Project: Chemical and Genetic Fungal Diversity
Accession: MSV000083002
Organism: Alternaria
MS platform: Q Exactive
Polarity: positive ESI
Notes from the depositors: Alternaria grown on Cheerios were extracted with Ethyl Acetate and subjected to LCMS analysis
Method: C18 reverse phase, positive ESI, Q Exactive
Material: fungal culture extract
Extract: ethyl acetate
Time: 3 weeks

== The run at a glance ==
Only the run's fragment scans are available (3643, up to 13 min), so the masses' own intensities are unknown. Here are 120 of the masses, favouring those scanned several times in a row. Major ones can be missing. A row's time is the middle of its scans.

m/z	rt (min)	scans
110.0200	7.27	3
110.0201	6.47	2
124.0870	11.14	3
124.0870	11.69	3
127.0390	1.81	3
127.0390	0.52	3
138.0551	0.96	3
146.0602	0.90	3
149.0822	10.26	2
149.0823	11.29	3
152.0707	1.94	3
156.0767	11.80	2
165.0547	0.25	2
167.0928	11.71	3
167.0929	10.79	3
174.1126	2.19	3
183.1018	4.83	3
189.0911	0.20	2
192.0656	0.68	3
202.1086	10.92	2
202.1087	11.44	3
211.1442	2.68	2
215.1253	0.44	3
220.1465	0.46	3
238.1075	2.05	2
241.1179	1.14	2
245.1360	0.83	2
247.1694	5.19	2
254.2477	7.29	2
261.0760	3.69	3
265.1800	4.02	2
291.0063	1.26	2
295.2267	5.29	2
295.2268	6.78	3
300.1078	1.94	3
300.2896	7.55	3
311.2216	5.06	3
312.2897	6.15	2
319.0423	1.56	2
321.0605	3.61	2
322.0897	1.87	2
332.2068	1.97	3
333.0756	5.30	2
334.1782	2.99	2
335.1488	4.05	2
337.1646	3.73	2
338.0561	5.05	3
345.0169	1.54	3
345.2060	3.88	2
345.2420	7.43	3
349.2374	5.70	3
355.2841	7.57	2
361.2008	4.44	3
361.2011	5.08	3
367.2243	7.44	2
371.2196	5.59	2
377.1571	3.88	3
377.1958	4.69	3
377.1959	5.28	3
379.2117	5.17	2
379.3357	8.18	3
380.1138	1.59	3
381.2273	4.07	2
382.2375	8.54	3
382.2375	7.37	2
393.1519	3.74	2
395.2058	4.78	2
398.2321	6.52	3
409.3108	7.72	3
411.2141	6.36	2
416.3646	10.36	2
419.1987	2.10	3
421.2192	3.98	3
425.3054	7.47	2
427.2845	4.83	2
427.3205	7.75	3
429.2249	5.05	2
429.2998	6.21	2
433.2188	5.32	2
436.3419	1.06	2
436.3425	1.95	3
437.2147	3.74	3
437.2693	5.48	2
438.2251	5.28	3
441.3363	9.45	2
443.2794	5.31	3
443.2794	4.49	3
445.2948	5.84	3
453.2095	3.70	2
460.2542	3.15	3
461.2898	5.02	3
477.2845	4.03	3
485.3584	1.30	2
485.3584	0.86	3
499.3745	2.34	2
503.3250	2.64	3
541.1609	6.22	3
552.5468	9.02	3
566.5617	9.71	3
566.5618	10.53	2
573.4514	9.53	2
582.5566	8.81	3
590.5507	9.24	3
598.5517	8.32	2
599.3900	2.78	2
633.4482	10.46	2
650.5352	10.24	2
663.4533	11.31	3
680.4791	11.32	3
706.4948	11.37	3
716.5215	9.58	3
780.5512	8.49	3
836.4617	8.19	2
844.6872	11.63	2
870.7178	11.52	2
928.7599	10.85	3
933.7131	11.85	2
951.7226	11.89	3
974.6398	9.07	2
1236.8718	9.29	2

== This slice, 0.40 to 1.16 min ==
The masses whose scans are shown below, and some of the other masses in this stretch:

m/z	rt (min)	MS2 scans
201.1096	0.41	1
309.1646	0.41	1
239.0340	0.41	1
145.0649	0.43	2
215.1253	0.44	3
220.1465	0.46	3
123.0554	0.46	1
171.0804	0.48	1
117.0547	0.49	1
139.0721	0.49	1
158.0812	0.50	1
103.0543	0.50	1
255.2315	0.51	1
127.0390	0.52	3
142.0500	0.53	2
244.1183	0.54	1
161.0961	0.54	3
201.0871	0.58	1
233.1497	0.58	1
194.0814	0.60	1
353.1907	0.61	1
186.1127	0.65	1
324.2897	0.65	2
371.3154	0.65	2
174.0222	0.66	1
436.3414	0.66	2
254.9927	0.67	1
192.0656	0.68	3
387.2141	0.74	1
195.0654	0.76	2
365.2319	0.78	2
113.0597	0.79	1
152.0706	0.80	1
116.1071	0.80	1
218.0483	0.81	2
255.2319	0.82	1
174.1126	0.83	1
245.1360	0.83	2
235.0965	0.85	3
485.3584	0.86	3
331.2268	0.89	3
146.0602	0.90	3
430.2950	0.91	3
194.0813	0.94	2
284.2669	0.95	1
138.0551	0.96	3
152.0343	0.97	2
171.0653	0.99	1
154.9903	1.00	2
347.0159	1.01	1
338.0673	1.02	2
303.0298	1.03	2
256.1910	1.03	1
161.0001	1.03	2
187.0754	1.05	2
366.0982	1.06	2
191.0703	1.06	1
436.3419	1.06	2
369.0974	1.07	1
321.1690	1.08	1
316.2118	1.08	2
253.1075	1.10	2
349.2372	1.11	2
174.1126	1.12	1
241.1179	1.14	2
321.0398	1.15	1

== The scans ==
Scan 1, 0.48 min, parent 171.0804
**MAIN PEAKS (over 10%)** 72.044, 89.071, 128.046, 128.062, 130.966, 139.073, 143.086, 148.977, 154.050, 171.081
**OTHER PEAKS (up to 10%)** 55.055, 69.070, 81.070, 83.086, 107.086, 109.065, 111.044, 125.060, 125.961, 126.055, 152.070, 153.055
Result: Tentative composition C12H11O+.

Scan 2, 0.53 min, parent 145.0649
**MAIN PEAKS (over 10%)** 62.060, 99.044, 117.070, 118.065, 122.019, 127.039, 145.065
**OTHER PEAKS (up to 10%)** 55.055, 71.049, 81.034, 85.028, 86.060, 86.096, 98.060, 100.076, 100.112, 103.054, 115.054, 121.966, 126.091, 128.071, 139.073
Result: Losses from the precursor: CO to 117.070, CH2O to 115.054. Small ions: 117.070 C9H9+, 115.054 C9H7+, 103.054 C8H7+. Formula: undetermined. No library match.

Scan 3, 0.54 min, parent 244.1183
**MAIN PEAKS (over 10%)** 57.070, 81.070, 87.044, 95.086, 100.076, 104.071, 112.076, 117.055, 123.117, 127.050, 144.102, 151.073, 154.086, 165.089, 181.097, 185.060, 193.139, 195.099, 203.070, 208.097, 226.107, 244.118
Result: Tentative composition C11H18NO5+. Another ion of the same compound would help confirm this.
Fragment ions: m/z 244.118 precursor | m/z 226.107 C11H16NO4+ (loss of H2O) | m/z 208.097 C11H14NO3+ (loss of 2 H2O) | m/z 154.086 C8H12NO2+ (loss of C3H6O3) | m/z 144.102 C7H14NO2+ (loss of C4H4O3) | m/z 123.117 C9H15+ (loss of C2H3NO5) | m/z 117.055 C5H9O3+ (loss of C6H9NO2) | m/z 112.076 C6H10NO+ (loss of C5H8O4) | m/z 104.071 C4H10NO2+ (loss of C7H8O3) | m/z 100.076 C5H10NO+ (loss of C6H8O4) | m/z 95.086 C7H11+ (loss of C4H7NO5) | m/z 87.044 C4H7O2+ (loss of C7H11NO3) | m/z 81.070 C6H9+ (loss of C5H9NO5) | m/z 57.070 C4H9+ (loss of C7H9NO5)

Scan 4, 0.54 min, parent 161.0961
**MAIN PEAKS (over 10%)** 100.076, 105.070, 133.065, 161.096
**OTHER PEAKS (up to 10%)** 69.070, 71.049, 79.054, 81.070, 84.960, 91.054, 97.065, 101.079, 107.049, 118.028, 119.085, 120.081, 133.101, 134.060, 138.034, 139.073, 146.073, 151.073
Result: Losses from the precursor: CO to 133.101, C2H4 to 133.065, C2H2O to 119.085. Small ions: 133.101 C10H13+, 120.081 C8H10N+, 119.085 C9H11+, 107.049 C7H7O+, 105.070 C8H9+, 91.054 C7H7+. Formula: undetermined. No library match.

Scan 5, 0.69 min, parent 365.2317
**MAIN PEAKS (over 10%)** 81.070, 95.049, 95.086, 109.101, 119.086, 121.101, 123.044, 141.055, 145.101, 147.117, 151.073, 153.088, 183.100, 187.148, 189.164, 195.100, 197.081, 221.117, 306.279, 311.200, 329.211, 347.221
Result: Likely formula C21H32O5 ([M+H]+, ion C21H33O5+).
Fragment ions: m/z 347.221 C21H31O4+ (loss of H2O) | m/z 329.211 C21H29O3+ (loss of 2 H2O) | m/z 311.200 C21H27O2+ (loss of 3 H2O) | m/z 221.117 C13H17O3+ (loss of C8H16O2) | m/z 197.081 C10H13O4+ (loss of C11H20O) | m/z 189.164 C14H21+ (loss of C7H12O5) | m/z 187.148 C14H19+ (loss of C7H14O5) | m/z 147.117 C11H15+ | m/z 145.101 C11H13+ | m/z 141.055 C7H9O3+ | m/z 123.044 C7H7O2+ | m/z 119.086 C9H11+ | m/z 109.101 C8H13+ | m/z 95.086 C7H11+ | m/z 95.049 C6H7O+ | m/z 81.070 C6H9+

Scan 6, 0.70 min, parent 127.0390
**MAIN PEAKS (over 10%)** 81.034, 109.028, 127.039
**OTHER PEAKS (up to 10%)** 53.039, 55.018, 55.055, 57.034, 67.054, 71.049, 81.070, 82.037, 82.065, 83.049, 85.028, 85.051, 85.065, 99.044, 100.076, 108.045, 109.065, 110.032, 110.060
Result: The ion is C6H7O3+.
Fragment ions: m/z 127.039 precursor | m/z 109.028 C6H5O2+ (loss of H2O) | m/z 99.044 C5H7O2+ (loss of CO) | m/z 85.028 C4H5O2+ (loss of C2H2O) | m/z 81.034 C5H5O+ (loss of CH2O2) | m/z 71.049 C4H7O+ (loss of C2O2) | m/z 57.034 C3H5O+ (loss of C3H2O2) | m/z 55.055 C4H7+ (loss of C2O3) | m/z 55.018 C3H3O+ (loss of C3H4O2) | m/z 53.039 C4H5+ (loss of C2H2O3)

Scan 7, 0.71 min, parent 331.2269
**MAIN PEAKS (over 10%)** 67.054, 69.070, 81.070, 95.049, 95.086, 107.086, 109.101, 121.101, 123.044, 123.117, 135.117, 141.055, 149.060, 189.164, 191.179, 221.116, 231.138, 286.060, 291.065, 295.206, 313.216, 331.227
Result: The ion is C21H31O3+. Class: Prenol lipids.
Fragment ions: m/z 331.227 precursor | m/z 313.216 C21H29O2+ (loss of H2O) | m/z 295.206 C21H27O+ (loss of 2 H2O) | m/z 231.138 C15H19O2+ (loss of C6H12O) | m/z 221.116 C13H17O3+ (loss of C8H14) | m/z 191.179 C14H23+ (loss of C7H8O3) | m/z 189.164 C14H21+ (loss of C7H10O3) | m/z 149.060 C9H9O2+ (loss of C12H22O) | m/z 141.055 C7H9O3+ (loss of C14H22) | m/z 135.117 C10H15+ (loss of C11H16O3) | m/z 123.117 C9H15+ | m/z 123.044 C7H7O2+ | m/z 109.101 C8H13+ | m/z 107.086 C8H11+ | m/z 95.086 C7H11+ | m/z 95.049 C6H7O+ | m/z 81.070 C6H9+ | m/z 69.070 C5H9+ | m/z 67.054 C5H7+

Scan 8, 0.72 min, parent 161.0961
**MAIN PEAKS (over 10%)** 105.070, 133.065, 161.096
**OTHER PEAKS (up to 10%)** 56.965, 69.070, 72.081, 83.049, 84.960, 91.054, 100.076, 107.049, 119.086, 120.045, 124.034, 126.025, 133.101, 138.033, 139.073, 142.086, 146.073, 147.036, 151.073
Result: The ion is C11H13O+.
Fragment ions: m/z 161.096 precursor | m/z 146.073 C10H10O+• | m/z 133.101 C10H13+ (loss of CO) | m/z 133.065 C9H9O+ (loss of C2H4) | m/z 119.086 C9H11+ (loss of C2H2O) | m/z 107.049 C7H7O+ (loss of C4H6) | m/z 105.070 C8H9+ (loss of C3H4O) | m/z 91.054 C7H7+ (loss of C4H6O) | m/z 83.049 C5H7O+ (loss of C6H6) | m/z 69.070 C5H9+ (loss of C6H4O)

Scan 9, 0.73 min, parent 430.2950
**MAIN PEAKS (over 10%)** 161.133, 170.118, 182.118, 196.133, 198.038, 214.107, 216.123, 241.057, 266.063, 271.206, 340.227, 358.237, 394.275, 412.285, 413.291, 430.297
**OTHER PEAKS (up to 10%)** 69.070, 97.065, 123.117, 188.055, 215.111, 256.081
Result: Level 3: C26H39NO4 | [M+H]+ | CCC(C)c1c(O)c(C(=O)C2C3C(C)CC(C)CC3C=CC2C2(C)OC2C)c(O)n1C or isomer.
Fragment ions: m/z 430.297 precursor | m/z 412.285 C26H38NO3+ (loss of H2O) | m/z 394.275 C26H36NO2+ (loss of 2 H2O) | m/z 358.237 C22H32NO3+ (loss of C4H8O) | m/z 340.227 C22H30NO2+ (loss of C4H10O2) | m/z 214.107 C10H16NO4+ | m/z 196.133 C11H18NO2+ | m/z 182.118 C10H16NO2+ | m/z 170.118 C9H16NO2+ | m/z 161.133 C12H17+ | m/z 97.065 C6H9O+ | m/z 69.070 C5H9+

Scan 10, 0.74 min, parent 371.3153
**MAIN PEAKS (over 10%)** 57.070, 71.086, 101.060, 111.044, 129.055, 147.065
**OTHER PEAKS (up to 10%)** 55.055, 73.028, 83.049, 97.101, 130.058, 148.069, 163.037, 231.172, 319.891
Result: Di(2-ethylhexyl) adipate, C22H42O4, [M+H]+, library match (level 2). SMILES C(C)C(CCCC)COC(=O)CCCCC(=O)OCC(CC)CCCC.
Fragment ions: m/z 147.065 C6H11O4+ | m/z 129.055 C6H9O3+ | m/z 111.044 C6H7O2+ | m/z 101.060 C5H9O2+ | m/z 71.086 C5H11+ | m/z 57.070 C4H9+ (*CCCC) | m/z 55.055 C4H7+

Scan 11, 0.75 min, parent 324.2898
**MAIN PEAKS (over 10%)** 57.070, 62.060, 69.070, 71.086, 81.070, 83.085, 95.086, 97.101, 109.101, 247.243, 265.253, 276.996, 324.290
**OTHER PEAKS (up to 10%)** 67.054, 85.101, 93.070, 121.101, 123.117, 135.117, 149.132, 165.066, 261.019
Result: N-acylethanolamine; NAE 18:2; C20H37NO2; [M+H]+.
Fragment ions: m/z 324.290 precursor | m/z 265.253 C18H33O+ (loss of C2H5NO) | m/z 247.243 C18H31+ (loss of C2H7NO2) | m/z 149.132 C11H17+ (loss of C9H21NO2) | m/z 135.117 C10H15+ (loss of C10H23NO2) | m/z 123.117 C9H15+ | m/z 109.101 C8H13+ | m/z 97.101 C7H13+ | m/z 95.086 C7H11+ | m/z 93.070 C7H9+ | m/z 85.101 C6H13+ | m/z 83.085 C6H11+ | m/z 81.070 C6H9+ | m/z 71.086 C5H11+ | m/z 69.070 C5H9+ | m/z 67.054 C5H7+ | m/z 62.060 C2H8NO+ | m/z 57.070 C4H9+

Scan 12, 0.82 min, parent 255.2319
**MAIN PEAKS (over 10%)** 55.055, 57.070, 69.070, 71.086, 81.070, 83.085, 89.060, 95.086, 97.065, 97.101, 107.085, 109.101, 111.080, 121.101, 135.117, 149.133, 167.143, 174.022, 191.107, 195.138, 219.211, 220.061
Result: The ion is C16H31O2+.
Fragment ions: m/z 219.211 C16H27+ (loss of 2 H2O) | m/z 167.143 C11H19O+ (loss of C5H12O) | m/z 135.117 C10H15+ | m/z 111.080 C7H11O+ (loss of C9H20O) | m/z 109.101 C8H13+ (loss of C8H18O2) | m/z 107.085 C8H11+ | m/z 97.101 C7H13+ (loss of C9H18O2) | m/z 97.065 C6H9O+ (loss of C10H22O) | m/z 95.086 C7H11+ (loss of C9H20O2) | m/z 83.085 C6H11+ (loss of C10H20O2) | m/z 81.070 C6H9+ (loss of C10H22O2) | m/z 71.086 C5H11+ (loss of C11H20O2) | m/z 69.070 C5H9+ (loss of C11H22O2) | m/z 57.070 C4H9+ (loss of C12H22O2) | m/z 55.055 C4H7+

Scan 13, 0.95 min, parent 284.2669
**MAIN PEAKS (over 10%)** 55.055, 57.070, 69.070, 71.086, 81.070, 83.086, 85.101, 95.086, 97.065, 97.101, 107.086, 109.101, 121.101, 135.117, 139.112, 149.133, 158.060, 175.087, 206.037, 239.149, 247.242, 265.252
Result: Small ions: 83.086 C6H11+, 81.070 C6H9+, 71.086 C5H11+, 69.070 C5H9+, 57.070 C4H9+, 55.055 C4H7+. Formula: undetermined. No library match.

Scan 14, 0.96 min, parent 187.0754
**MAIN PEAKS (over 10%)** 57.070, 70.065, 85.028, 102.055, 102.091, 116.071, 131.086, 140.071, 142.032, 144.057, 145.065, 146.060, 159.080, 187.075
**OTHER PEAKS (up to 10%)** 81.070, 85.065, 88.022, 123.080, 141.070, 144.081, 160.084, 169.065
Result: Losses from the precursor: CO to 159.080, C2H2O to 145.065. Small ions: 141.070 C11H9+, 131.086 C10H11+, 123.080 C8H11O+, 81.070 C6H9+, 70.065 C4H8N+. Formula: undetermined. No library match.

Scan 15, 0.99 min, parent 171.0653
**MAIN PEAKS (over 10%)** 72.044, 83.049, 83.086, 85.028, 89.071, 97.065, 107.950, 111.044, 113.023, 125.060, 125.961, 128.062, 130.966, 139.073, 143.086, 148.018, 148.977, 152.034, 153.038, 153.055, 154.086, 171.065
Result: Likely formula C8H10O4 ([M+H]+, ion C8H11O4+).

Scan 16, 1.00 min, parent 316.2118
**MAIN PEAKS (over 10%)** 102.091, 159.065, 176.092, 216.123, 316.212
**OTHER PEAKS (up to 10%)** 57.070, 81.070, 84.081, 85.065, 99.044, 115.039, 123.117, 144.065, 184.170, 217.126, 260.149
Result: [M+H]+ of C16H29NO5; best candidate, uncertain: COC(=O)CCC(=O)OCCN1C(C)(C)CC(O)CC1(C)C.
Candidates for C16H29NO5 [M+H]+, with the chance of each: 0.66 COC(=O)CCC(=O)OCCN1C(C)(C)CC(O)CC1(C)C | 0.06 C=C(CC(=O)OC)OOCCN1C(C)(C)CC(O)CC1(C)C | 0.03 COC(=O)CCC(=O)OCCN1C(C)(C)CCC(O)C1(C)C | 0.25 none of these
Fragment ions: m/z 316.212 precursor | m/z 216.123 C10H18NO4+ (loss of C6H12O) | m/z 176.092 C7H14NO4+ (loss of C9H16O) | m/z 159.065 C7H11O4+ (loss of C9H19NO) | m/z 123.117 C9H15+ (loss of C7H15NO5) | m/z 115.039 C5H7O3+ | m/z 102.091 C5H12NO+ | m/z 85.065 C5H9O+

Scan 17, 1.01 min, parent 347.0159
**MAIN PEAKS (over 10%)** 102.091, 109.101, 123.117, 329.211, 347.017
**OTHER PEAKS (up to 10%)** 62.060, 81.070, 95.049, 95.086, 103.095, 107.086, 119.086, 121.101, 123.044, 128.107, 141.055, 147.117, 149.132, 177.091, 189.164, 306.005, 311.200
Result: Small ions: 141.055 C7H9O3+, 123.117 C9H15+, 123.044 C7H7O2+, 109.101 C8H13+, 102.091 C5H12NO+, 95.049 C6H7O+, 81.070 C6H9+, 62.060 C2H8NO+. Formula: undetermined. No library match.

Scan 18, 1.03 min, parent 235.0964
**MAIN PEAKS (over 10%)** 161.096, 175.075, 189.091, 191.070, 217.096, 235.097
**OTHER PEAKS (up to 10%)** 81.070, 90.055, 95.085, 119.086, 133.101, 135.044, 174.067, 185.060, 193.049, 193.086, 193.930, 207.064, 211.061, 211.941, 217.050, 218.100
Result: Likely formula C13H14O4 ([M+H]+, ion C13H15O4+).

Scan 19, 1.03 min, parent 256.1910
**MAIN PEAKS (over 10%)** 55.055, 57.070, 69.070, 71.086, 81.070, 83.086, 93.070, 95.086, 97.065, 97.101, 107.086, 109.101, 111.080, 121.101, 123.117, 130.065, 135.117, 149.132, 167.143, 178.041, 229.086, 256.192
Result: The ion is C14H26NO3+.
Fragment ions: m/z 256.192 precursor | m/z 167.143 C11H19O+ (loss of C3H7NO2) | m/z 149.132 C11H17+ (loss of C3H9NO3) | m/z 135.117 C10H15+ (loss of C4H11NO3) | m/z 130.065 C9H8N+ | m/z 123.117 C9H15+ (loss of C5H11NO3) | m/z 111.080 C7H11O+ (loss of C7H15NO2) | m/z 109.101 C8H13+ (loss of C6H13NO3) | m/z 107.086 C8H11+ (loss of C6H15NO3) | m/z 97.101 C7H13+ (loss of C7H13NO3) | m/z 97.065 C6H9O+ (loss of C8H17NO2) | m/z 95.086 C7H11+ (loss of C7H15NO3) | m/z 93.070 C7H9+ (loss of C7H17NO3) | m/z 83.086 C6H11+ (loss of C8H15NO3) | m/z 81.070 C6H9+ (loss of C8H17NO3) | m/z 71.086 C5H11+ (loss of C9H15NO3) | m/z 69.070 C5H9+ (loss of C9H17NO3) | m/z 57.070 C4H9+ (loss of C10H17NO3) | m/z 55.055 C4H7+

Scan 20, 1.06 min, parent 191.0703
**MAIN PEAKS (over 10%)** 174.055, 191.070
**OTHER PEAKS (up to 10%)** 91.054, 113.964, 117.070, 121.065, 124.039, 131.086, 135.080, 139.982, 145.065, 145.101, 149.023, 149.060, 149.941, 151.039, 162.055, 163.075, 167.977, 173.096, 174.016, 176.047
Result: Tentative composition C11H11O3+. This scan alone may not settle the call.

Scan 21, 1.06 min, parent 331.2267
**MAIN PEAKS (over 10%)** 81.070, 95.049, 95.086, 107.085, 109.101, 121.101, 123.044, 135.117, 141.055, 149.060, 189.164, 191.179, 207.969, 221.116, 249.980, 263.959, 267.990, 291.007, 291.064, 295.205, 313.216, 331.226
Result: The ion is C21H31O3+.
Fragment ions: m/z 331.226 precursor | m/z 313.216 C21H29O2+ (loss of H2O) | m/z 295.205 C21H27O+ (loss of 2 H2O) | m/z 221.116 C13H17O3+ (loss of C8H14) | m/z 191.179 C14H23+ (loss of C7H8O3) | m/z 189.164 C14H21+ (loss of C7H10O3) | m/z 149.060 C9H9O2+ (loss of C12H22O) | m/z 141.055 C7H9O3+ (loss of C14H22) | m/z 135.117 C10H15+ (loss of C11H16O3) | m/z 123.044 C7H7O2+ | m/z 109.101 C8H13+ | m/z 107.085 C8H11+ | m/z 95.086 C7H11+ | m/z 95.049 C6H7O+ | m/z 81.070 C6H9+

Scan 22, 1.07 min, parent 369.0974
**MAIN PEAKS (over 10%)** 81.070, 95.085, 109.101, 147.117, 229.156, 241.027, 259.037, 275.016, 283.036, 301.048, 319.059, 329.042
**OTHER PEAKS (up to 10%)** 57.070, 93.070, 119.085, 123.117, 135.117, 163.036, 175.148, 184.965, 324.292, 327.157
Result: Small ions: 147.117 C11H15+, 135.117 C10H15+, 119.085 C9H11+, 109.101 C8H13+, 95.085 C7H11+, 93.070 C7H9+, 81.070 C6H9+, 57.070 C4H9+. Formula: undetermined. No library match.

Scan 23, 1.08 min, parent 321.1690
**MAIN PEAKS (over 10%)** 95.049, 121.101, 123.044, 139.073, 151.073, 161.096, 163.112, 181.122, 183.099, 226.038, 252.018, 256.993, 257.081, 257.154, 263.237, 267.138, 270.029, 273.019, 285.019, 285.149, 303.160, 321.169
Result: Likely formula C18H24O5 ([M+H]+, ion C18H25O5+).
Fragment ions: m/z 321.169 precursor | m/z 303.160 C18H23O4+ (loss of H2O) | m/z 285.149 C18H21O3+ (loss of 2 H2O) | m/z 267.138 C18H19O2+ (loss of 3 H2O) | m/z 257.154 C17H21O2+ (loss of CH2O2 + H2O) | m/z 181.122 C11H17O2+ (loss of C7H8O3) | m/z 163.112 C11H15O+ (loss of C7H10O4) | m/z 161.096 C11H13O+ (loss of C7H12O4) | m/z 123.044 C7H7O2+ (loss of C11H18O3) | m/z 95.049 C6H7O+

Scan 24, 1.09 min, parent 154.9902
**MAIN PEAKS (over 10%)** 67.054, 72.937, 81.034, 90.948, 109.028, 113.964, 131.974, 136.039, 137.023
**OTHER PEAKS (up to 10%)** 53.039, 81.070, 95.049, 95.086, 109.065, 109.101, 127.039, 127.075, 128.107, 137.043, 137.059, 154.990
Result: Likely iron adduct ion: FeC4H7N2O+.

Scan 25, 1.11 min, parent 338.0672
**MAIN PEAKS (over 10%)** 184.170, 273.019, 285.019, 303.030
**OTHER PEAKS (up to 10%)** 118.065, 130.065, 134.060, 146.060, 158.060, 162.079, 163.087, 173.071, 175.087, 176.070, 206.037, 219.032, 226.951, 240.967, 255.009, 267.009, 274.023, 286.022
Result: Likely formula C12H14Cl2N2O4 ([M+NH4]+, ion C12H18Cl2N3O4+). Class: Benzene and substituted derivatives.
Candidates for C12H14Cl2N2O4 [M+NH4]+, with the chance of each: 0.18 NC(=O)c1ccc(C(O)C(CO)NC(=O)C(Cl)Cl)cc1 | 0.12 O=CNc1ccc(C(O)C(CO)NC(=O)C(Cl)Cl)cc1 (in silico) | 0.70 none of these
Fragment ions: m/z 303.030 C12H13Cl2N2O3+ (loss of H2O + NH3) | m/z 285.019 C12H11Cl2N2O2+ (loss of 2 H2O + NH3) | m/z 273.019 C11H11Cl2N2O2+ | m/z 255.009 C11H9Cl2N2O+ | m/z 219.032 C11H8ClN2O+ | m/z 206.037 C11H9ClNO+ | m/z 176.070 C10H10NO2+ | m/z 175.087 C10H11N2O+ | m/z 163.087 C9H11N2O+ (loss of C3H7Cl2NO3) | m/z 158.060 C10H8NO+ | m/z 146.060 C9H8NO+ | m/z 130.065 C9H8N+

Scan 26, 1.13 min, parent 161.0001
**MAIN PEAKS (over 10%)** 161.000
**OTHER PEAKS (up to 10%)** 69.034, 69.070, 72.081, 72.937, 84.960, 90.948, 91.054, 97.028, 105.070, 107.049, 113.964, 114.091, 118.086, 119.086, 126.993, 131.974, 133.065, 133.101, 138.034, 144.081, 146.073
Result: Small ions: 97.028 C5H5O2+, 69.034 C4H5O+. Formula: undetermined. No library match.

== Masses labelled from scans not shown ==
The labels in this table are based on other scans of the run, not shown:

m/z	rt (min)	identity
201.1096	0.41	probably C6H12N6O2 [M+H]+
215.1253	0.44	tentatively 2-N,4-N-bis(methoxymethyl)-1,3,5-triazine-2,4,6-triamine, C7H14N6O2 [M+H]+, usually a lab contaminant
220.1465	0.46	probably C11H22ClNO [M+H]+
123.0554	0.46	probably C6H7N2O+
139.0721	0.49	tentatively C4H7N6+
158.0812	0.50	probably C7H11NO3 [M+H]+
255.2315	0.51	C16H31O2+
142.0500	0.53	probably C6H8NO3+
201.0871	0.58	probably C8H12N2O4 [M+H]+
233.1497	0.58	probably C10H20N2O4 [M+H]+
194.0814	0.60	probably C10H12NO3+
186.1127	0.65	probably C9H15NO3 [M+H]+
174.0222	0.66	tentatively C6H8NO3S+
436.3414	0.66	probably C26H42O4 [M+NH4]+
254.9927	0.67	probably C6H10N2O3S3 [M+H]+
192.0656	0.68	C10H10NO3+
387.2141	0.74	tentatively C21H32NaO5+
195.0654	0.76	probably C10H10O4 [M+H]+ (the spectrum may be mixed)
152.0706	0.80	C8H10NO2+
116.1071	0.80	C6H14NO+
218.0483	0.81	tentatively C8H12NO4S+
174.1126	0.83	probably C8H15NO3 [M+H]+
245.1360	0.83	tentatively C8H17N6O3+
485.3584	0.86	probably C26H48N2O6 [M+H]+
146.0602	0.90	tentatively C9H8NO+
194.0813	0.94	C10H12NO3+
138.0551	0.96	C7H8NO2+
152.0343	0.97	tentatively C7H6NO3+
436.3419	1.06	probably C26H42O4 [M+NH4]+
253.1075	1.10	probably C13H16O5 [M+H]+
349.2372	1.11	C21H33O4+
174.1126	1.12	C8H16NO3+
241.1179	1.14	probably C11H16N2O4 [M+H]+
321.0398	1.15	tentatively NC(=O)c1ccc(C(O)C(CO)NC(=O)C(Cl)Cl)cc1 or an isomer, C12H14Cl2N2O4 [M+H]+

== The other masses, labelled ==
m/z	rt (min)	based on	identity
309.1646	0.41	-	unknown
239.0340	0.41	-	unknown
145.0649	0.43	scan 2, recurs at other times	unknown (perhaps background, or a peak's tail)
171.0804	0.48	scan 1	tentatively C12H11O+
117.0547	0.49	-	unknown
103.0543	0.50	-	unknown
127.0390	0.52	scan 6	C6H7O3+
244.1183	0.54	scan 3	tentatively C11H18NO5+
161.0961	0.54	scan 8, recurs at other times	C11H13O+ (perhaps background, or a peak's tail)
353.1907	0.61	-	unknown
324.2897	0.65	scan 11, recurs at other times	NAE 18:2, C20H37NO2 [M+H]+ (perhaps background, or a peak's tail)
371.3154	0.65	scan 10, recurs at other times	putatively Di(2-ethylhexyl) adipate, C22H42O4 [M+H]+, usually a lab contaminant (perhaps background, or a peak's tail)
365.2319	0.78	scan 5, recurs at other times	probably C21H32O5 [M+H]+ (perhaps background, or a peak's tail)
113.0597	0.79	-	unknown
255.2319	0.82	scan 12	C16H31O2+
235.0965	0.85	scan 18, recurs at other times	probably C13H14O4 [M+H]+ (perhaps background, or a peak's tail)
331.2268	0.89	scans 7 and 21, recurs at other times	C21H31O3+ (perhaps background, or a peak's tail)
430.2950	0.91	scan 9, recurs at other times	tentatively CCC(C)c1c(O)c(C(=O)C2C3C(C)CC(C)CC3C=CC2C2(C)OC2C)c(O)n1C or an isomer, C26H39NO4 [M+H]+ (perhaps background, or a peak's tail)
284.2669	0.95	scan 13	unknown
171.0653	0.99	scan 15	probably C8H10O4 [M+H]+
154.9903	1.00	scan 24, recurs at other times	probably an iron adduct ion (perhaps background, or a peak's tail)
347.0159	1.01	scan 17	unknown
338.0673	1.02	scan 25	probably C12H14Cl2N2O4 [M+NH4]+
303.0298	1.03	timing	probably [M+H-H2O]+ of the molecule that gives 338.0673 (C12H14Cl2N2O4)
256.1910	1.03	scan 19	C14H26NO3+
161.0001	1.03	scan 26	unknown
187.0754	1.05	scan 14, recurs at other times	unknown (perhaps background, or a peak's tail)
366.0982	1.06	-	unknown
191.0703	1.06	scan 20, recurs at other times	tentatively C11H11O3+ (perhaps background, or a peak's tail)
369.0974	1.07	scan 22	unknown
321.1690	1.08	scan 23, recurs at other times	probably C18H24O5 [M+H]+ (perhaps background, or a peak's tail)
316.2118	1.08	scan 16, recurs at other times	tentatively COC(=O)CCC(=O)OCCN1C(C)(C)CC(O)CC1(C)C, C16H29NO5 [M+H]+, usually a lab contaminant (perhaps background, or a peak's tail)

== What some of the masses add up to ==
- At 1.02 min, 2 masses probably come from one molecule, C12H14Cl2N2O4: 338.0673 [M+NH4]+ and 303.0298 [M+H-H2O]+.